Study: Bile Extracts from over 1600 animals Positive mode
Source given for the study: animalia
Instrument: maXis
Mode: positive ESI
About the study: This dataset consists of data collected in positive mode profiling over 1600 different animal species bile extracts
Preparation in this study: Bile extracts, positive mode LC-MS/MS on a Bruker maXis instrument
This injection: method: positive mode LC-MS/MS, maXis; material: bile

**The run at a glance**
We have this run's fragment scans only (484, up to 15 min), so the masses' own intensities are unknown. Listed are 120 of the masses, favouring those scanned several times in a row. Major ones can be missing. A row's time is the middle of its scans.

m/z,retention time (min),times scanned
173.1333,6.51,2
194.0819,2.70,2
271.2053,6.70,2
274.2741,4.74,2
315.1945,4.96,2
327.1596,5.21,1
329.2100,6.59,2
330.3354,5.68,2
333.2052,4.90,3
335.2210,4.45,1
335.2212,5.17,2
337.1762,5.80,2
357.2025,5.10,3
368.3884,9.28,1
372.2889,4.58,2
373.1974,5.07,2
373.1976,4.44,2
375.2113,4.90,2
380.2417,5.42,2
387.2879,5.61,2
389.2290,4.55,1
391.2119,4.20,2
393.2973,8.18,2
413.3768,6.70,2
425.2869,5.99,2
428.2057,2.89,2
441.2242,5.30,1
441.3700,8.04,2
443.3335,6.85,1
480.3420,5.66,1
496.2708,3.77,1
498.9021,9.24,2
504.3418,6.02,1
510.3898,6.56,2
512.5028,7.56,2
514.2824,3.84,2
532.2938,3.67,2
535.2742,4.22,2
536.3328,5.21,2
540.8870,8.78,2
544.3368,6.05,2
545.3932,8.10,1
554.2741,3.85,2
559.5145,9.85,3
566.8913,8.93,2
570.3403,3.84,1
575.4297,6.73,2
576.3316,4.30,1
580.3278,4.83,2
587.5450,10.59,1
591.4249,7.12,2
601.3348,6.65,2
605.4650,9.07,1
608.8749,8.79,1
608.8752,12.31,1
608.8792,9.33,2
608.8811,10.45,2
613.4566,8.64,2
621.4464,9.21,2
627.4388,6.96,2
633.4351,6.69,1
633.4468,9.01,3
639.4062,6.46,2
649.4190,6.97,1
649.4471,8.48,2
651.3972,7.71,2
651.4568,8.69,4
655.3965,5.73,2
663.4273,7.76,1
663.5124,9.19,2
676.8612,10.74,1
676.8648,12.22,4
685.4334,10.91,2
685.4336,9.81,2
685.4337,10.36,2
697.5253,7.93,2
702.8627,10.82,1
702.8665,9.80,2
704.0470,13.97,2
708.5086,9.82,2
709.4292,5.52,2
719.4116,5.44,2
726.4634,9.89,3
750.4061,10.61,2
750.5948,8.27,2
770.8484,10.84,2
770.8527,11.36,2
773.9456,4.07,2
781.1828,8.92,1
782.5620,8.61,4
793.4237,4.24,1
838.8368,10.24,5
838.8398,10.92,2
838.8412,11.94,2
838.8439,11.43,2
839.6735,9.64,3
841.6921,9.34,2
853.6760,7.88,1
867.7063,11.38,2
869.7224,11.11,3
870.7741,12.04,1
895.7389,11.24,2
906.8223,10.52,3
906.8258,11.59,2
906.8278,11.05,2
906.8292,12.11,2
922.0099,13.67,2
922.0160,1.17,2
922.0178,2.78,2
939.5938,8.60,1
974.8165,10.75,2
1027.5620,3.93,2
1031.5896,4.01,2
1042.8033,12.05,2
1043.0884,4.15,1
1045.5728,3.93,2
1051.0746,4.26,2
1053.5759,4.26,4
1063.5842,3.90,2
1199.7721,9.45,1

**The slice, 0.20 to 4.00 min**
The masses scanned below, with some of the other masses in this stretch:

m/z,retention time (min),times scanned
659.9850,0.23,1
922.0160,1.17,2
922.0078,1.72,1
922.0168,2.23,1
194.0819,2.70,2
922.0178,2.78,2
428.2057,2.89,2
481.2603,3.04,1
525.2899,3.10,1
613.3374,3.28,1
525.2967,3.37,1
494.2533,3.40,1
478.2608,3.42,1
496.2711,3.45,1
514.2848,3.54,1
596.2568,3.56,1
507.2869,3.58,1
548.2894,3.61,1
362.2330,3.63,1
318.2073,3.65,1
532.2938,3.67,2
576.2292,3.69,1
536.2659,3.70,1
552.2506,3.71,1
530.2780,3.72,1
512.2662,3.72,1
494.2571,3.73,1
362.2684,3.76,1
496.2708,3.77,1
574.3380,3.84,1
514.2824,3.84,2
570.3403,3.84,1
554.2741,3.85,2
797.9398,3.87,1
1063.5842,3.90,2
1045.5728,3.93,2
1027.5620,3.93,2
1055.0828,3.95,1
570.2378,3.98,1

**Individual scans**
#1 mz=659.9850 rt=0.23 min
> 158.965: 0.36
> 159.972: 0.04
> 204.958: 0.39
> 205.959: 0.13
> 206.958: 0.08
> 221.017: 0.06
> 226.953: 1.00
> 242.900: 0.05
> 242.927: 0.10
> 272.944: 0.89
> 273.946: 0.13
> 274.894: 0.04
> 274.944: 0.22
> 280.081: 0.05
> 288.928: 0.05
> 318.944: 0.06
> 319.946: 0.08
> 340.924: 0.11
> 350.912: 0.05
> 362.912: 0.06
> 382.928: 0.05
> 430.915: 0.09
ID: Likely inorganic or metal-containing ion.

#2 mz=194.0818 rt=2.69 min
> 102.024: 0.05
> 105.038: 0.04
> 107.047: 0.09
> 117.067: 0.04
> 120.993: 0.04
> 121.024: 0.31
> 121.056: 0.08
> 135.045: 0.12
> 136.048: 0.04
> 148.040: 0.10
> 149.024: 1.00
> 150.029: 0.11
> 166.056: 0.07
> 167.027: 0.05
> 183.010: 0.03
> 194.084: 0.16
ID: Neutral losses: C2H7N to 149.024, C2H6O to 148.040. Likely formula C10H11NO3 ([M+H]+, ion C10H12NO3+). A better scan would help confirm this.
Structure candidates for C10H11NO3 [M+H]+, most likely first:
  Betamipron, O=C(O)CCNC(=O)c1ccccc1 0.10
  N-Benzoyl-DL-alanine, CC(NC(=O)c1ccccc1)C(=O)O 0.06
  other 0.84

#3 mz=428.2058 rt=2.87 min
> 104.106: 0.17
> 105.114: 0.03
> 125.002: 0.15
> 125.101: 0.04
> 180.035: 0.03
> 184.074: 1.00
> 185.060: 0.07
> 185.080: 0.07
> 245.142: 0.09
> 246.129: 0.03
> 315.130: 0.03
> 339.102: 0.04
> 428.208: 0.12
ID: Tentatively the lipid LPC 9:1;O2 (C17H34NO9P, [M+H]+).

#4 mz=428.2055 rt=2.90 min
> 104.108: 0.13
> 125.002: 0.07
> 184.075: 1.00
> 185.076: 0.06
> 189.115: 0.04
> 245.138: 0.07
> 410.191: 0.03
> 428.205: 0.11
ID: Tentatively the lipid LPC 9:1;O2 (C17H34NO9P, [M+H]+).

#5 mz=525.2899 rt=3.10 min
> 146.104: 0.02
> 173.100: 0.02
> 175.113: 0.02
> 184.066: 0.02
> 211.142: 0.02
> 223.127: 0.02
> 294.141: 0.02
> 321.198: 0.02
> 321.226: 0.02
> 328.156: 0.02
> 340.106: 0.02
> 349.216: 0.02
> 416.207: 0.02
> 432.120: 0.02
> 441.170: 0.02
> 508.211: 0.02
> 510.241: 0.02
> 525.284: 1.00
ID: Ion formula probably C22H46NaO12+. This ion alone may not settle the call.

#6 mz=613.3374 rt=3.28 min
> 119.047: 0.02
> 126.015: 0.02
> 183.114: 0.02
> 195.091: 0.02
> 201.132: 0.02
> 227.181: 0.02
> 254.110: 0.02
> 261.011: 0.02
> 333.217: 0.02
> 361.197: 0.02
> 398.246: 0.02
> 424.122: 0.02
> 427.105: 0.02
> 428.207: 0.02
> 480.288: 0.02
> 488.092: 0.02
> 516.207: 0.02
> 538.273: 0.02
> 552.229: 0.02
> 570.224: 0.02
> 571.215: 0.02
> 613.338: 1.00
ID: The ion is C26H54NaO14+. This ion alone may not settle the call.

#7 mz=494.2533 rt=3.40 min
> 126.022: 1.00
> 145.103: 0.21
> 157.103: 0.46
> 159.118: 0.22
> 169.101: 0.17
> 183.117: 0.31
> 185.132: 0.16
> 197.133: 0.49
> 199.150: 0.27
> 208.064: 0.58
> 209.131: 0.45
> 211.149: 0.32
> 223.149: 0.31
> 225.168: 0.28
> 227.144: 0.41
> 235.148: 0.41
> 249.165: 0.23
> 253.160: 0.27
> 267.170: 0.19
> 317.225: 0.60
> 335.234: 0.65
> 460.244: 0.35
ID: The ion is C26H40NO6S+. Likely class: Steroids and steroid derivatives. A better scan would help confirm this.

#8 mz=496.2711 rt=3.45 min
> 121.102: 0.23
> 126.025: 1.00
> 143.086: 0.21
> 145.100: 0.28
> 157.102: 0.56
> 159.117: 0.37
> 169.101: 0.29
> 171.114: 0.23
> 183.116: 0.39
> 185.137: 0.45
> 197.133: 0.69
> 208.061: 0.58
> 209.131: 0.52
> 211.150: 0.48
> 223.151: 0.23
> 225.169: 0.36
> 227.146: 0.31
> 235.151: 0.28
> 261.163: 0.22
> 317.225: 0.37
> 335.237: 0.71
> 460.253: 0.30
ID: Neutral losses: 2 H2O to 460.253. The ion is C26H42NO6S+. Likely class: Steroids and steroid derivatives.
Structure candidates, most likely first:
  7-oxo-taurodeoxycholate, CC(CCC(=O)NCCS(=O)(=O)O)C1CCC2C3C(=O)CC4CC(O)CCC4(C)C3CC(O)C12C as [M+H-H2O]+ 0.06
  CC(CCC(=O)NCCS(=O)(=O)O)C1CCC2C3=CCC4CC(O)CCC4(C)C3=CC(O)C21C as [M+H]+ (in silico) 0.04
  other 0.90

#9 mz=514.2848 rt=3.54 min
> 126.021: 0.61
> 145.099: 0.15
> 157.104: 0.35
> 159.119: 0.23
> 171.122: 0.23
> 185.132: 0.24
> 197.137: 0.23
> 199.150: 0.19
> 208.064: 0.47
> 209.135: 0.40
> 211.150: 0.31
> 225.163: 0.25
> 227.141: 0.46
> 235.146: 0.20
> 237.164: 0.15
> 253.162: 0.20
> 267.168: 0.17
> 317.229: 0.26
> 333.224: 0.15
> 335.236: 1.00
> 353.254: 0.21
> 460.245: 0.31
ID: The ion is C26H44NO7S+. Likely class: Steroids and steroid derivatives.
Structure candidates for C26H43NO7S [M+H]+, most likely first:
  7-oxo-taurodeoxycholate, CC(CCC(=O)NCCS(=O)(=O)O)C1CCC2C3C(=O)CC4CC(O)CCC4(C)C3CC(O)C12C 0.20
  other 0.80

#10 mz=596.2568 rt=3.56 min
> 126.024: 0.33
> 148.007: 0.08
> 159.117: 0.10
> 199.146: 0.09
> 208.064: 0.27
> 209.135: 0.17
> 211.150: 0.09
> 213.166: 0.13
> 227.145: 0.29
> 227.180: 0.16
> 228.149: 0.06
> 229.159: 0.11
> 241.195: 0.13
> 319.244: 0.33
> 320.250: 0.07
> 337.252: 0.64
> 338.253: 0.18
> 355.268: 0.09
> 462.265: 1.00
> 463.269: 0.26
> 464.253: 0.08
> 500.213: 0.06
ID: Tentatively 3-Sulfocholyltaurine, CC(CCC(=O)NCCS(=O)(=O)O)C1CCC2C3C(O)CC4CC(OS(=O)(=O)O)CCC4(C)C3CC(O)C12C or a related isomer (C26H45NO10S2, [M+H]+). Likely class: Steroids and steroid derivatives.
Structure candidates for C26H45NO10S2 [M+H]+, most likely first:
  3-Sulfocholyltaurine, CC(CCC(=O)NCCS(=O)(=O)O)C1CCC2C3C(O)CC4CC(OS(=O)(=O)O)CCC4(C)C3CC(O)C12C 0.40
  CC(CCC(=O)NCCS(=O)(=O)O)C1CCC2C3C(OS(=O)(=O)O)CC4CC(O)CCC4(C)C3CC(O)C12C 0.13
  CC(CCC(=O)NCCS(=O)(=O)O)C1CCC2C3C(OS(=O)(=O)O)C(O)C4CC(O)CCC4(C)C3CCC12C 0.06
  other 0.41

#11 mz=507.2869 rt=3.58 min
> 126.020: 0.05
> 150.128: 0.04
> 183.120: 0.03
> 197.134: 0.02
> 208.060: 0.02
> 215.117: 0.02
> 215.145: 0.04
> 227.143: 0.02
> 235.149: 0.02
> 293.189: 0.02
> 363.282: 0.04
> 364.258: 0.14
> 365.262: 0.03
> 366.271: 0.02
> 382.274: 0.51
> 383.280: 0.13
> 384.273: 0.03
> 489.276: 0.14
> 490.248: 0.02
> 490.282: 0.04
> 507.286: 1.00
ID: Neutral losses: H2O to 489.276. Formula candidates: C27H43N2O5S+, score 0.34. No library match.

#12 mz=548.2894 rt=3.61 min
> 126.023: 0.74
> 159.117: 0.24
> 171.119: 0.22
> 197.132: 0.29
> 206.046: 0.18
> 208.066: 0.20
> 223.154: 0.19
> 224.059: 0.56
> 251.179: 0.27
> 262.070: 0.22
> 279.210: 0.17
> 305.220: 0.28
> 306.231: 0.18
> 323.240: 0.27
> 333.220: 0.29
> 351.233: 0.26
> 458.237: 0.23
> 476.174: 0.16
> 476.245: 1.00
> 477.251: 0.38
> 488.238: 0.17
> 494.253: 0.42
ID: Ion formula probably C26H46NO9S+.

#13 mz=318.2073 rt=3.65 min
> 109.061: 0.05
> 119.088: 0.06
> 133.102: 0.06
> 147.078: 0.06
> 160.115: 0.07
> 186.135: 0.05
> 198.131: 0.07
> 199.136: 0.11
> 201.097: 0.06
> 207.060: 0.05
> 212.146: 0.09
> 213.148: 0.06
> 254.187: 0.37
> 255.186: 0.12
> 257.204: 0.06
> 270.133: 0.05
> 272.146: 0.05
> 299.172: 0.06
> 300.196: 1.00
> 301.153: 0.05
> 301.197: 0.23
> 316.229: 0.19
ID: Ion formula probably C19H28NO3+.

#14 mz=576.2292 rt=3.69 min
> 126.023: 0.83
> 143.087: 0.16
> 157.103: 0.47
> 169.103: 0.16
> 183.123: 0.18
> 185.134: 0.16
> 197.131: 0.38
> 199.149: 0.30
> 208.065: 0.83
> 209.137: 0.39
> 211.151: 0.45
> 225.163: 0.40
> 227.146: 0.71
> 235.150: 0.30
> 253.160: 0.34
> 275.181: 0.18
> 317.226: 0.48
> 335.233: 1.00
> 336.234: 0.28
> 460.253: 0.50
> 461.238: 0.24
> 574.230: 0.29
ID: Ion formula probably C26H42NO9S2+. Likely class: Steroids and steroid derivatives. A better scan would help confirm this.

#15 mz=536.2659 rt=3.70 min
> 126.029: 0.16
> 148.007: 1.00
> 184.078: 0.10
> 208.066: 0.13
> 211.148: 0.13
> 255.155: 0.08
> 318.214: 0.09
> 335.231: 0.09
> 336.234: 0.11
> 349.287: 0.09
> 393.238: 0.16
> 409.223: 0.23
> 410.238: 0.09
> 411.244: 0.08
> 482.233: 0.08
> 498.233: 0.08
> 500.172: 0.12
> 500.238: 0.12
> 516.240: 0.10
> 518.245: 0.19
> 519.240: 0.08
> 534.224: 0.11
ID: Likely formula C26H43NO7S ([M+Na]+, ion C26H43NNaO7S+). Likely class: Steroids and steroid derivatives. A better scan would help confirm this.

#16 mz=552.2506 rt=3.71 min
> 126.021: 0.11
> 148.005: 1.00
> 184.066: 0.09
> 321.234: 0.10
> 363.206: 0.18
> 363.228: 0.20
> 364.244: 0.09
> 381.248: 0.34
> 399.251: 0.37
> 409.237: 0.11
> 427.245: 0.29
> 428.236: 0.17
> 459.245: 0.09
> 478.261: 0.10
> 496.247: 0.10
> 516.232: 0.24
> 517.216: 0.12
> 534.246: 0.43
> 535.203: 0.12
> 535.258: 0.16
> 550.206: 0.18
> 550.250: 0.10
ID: Neutral losses: H2O to 534.246, H2O + NH3 to 517.216, 2 H2O to 516.232. Formula: undetermined. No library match.

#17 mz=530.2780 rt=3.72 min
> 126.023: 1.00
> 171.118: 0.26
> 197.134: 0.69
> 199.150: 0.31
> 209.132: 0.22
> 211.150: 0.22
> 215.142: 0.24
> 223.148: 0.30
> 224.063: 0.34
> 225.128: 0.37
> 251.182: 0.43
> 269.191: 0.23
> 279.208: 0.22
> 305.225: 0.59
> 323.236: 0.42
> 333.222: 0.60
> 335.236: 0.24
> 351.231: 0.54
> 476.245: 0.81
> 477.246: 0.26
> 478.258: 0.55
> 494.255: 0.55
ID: Likely formula C26H43NO8S ([M+H]+, ion C26H44NO8S+). Likely class: Steroids and steroid derivatives.
Structure candidates for C26H43NO8S [M+H]+, most likely first:
  CC(C=CC(=O)NCCS(=O)(=O)O)C1CCC2C3C(O)C(O)C4CC(O)CCC4(C)C3CC(O)C12C 0.27
  CC(C=CC(=O)NCCS(=O)(=O)O)C1CCC2C3C(O)C(O)C4CC(O)C(O)CC4(C)C3CCC12C (in silico) 0.03
  other 0.70

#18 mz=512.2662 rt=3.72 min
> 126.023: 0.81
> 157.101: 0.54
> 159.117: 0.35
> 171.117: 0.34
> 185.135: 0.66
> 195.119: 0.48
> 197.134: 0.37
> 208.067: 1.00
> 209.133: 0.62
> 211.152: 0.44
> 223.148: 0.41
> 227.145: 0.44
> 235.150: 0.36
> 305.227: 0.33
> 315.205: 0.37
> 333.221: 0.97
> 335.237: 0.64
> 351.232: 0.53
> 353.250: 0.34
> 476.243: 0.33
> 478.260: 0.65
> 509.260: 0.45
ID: The ion is C26H42NO7S+. Likely class: Steroids and steroid derivatives.

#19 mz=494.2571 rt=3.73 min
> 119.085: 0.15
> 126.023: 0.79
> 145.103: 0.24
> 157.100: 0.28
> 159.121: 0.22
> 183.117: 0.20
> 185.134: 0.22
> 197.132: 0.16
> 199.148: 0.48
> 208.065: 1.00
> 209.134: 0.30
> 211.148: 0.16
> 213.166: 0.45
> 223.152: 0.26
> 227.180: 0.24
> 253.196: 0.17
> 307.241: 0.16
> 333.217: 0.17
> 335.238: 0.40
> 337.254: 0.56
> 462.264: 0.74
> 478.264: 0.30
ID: Appears at about the same time as scan 17, and together they fit one molecule, C26H43NO8S, as [M+H]+ there and [M+H-2H2O]+ here. The ion is then C26H40NO6S+.

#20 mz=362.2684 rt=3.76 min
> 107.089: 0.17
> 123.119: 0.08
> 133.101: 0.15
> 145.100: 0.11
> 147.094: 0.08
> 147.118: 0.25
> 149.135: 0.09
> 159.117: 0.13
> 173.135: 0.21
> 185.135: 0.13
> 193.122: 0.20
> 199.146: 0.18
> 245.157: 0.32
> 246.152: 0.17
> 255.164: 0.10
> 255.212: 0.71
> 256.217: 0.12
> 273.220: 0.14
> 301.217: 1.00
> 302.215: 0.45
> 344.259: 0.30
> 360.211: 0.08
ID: The ion is C22H36NO3+. Likely class: Prenol lipids.

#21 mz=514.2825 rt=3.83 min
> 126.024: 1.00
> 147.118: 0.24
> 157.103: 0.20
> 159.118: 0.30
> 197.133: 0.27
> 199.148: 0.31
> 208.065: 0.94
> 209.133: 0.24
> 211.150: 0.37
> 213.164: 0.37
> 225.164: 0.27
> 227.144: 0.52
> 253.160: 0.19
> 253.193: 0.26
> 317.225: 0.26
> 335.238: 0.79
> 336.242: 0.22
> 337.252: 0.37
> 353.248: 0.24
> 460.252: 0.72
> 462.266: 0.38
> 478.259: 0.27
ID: Neutral losses: 3 H2O to 460.252. Likely formula C26H43NO7S ([M+H]+, ion C26H44NO7S+). Likely class: Steroids and steroid derivatives.
Structure candidates for C26H43NO7S [M+H]+, most likely first:
  7-oxo-taurodeoxycholate, CC(CCC(=O)NCCS(=O)(=O)O)C1CCC2C3C(=O)CC4CC(O)CCC4(C)C3CC(O)C12C 0.54
  other 0.46

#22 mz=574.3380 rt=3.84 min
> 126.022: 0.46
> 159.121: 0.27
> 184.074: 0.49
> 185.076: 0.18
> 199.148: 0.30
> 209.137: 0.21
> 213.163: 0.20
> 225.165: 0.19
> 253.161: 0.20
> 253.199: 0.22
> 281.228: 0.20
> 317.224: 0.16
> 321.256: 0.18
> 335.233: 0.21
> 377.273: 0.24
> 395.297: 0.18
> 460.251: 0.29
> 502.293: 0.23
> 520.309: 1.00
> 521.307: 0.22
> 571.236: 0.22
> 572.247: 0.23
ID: Neutral losses: 3 H2O to 520.309. Formula candidates: C29H52NO8S+, score 0.25. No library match.

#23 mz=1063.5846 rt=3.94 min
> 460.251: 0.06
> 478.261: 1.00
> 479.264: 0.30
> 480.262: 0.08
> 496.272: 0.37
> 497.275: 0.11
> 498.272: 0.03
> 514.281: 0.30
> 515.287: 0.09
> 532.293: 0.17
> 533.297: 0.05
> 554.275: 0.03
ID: Likely formula C26H45NO8S ([2M+H]+, ion C52H91N2O16S2+). Likely class: Steroids and steroid derivatives. This ion alone may not settle the call.

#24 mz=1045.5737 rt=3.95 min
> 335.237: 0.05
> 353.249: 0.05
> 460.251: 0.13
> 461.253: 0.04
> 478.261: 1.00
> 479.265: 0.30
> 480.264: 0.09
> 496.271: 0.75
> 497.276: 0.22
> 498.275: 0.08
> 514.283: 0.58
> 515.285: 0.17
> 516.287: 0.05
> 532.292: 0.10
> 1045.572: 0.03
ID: Ion formula probably C52H89N2O15S2+. This ion alone may not settle the call.

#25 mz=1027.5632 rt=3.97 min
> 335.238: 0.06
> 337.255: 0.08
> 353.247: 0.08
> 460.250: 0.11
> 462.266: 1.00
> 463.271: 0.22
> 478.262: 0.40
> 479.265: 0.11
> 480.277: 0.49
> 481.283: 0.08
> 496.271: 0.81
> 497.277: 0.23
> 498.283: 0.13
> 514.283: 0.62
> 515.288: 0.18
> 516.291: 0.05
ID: Ion formula probably C52H87N2O14S2+. A better scan would help confirm this.

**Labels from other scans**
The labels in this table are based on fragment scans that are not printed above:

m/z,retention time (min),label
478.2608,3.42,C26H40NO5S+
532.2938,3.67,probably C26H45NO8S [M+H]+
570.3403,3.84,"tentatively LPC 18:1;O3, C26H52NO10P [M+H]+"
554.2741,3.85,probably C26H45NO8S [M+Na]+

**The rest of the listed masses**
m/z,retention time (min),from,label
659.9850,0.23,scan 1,probably an inorganic or metal-containing ion
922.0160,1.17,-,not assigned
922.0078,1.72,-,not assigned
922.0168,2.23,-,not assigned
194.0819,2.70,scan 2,probably C10H11NO3 [M+H]+
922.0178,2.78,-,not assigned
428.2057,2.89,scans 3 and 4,"tentatively LPC 9:1;O2, C17H34NO9P [M+H]+"
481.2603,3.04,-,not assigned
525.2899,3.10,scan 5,tentatively C22H46NaO12+
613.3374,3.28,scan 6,probably C26H54NaO14+
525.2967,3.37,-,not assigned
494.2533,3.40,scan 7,probably C26H40NO6S+
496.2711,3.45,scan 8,C26H42NO6S+
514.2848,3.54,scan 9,C26H44NO7S+
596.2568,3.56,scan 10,"tentatively 3-Sulfocholyltaurine or an isomer, C26H45NO10S2 [M+H]+"
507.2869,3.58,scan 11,not assigned
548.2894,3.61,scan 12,tentatively C26H46NO9S+
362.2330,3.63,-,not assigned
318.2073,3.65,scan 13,tentatively C19H28NO3+
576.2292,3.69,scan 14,tentatively C26H42NO9S2+
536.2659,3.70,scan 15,probably C26H43NO7S [M+Na]+
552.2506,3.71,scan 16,not assigned
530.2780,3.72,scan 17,probably C26H43NO8S [M+H]+
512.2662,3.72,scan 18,C26H42NO7S+
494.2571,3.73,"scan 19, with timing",probably [M+H-2H2O]+ of the molecule that gives 530.2780 (C26H43NO8S)
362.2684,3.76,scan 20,C22H36NO3+
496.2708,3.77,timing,probably [M+H-H2O]+ of the molecule that gives 514.2824 (C26H43NO7S)
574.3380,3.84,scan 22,not assigned
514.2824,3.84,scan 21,probably C26H43NO7S [M+H]+
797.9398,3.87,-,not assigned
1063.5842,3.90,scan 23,probably C26H45NO8S [2M+H]+
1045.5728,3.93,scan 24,tentatively C52H89N2O15S2+
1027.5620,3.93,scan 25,tentatively C52H87N2O14S2+
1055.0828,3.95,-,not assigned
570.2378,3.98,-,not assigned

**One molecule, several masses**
- At 3.72 min, 2 masses probably come from one molecule, C26H43NO8S: 530.2780 [M+H]+ and 494.2571 [M+H-2H2O]+.
- At 3.84 min, 2 masses probably come from one molecule, C26H43NO7S: 514.2824 [M+H]+ and 496.2708 [M+H-H2O]+.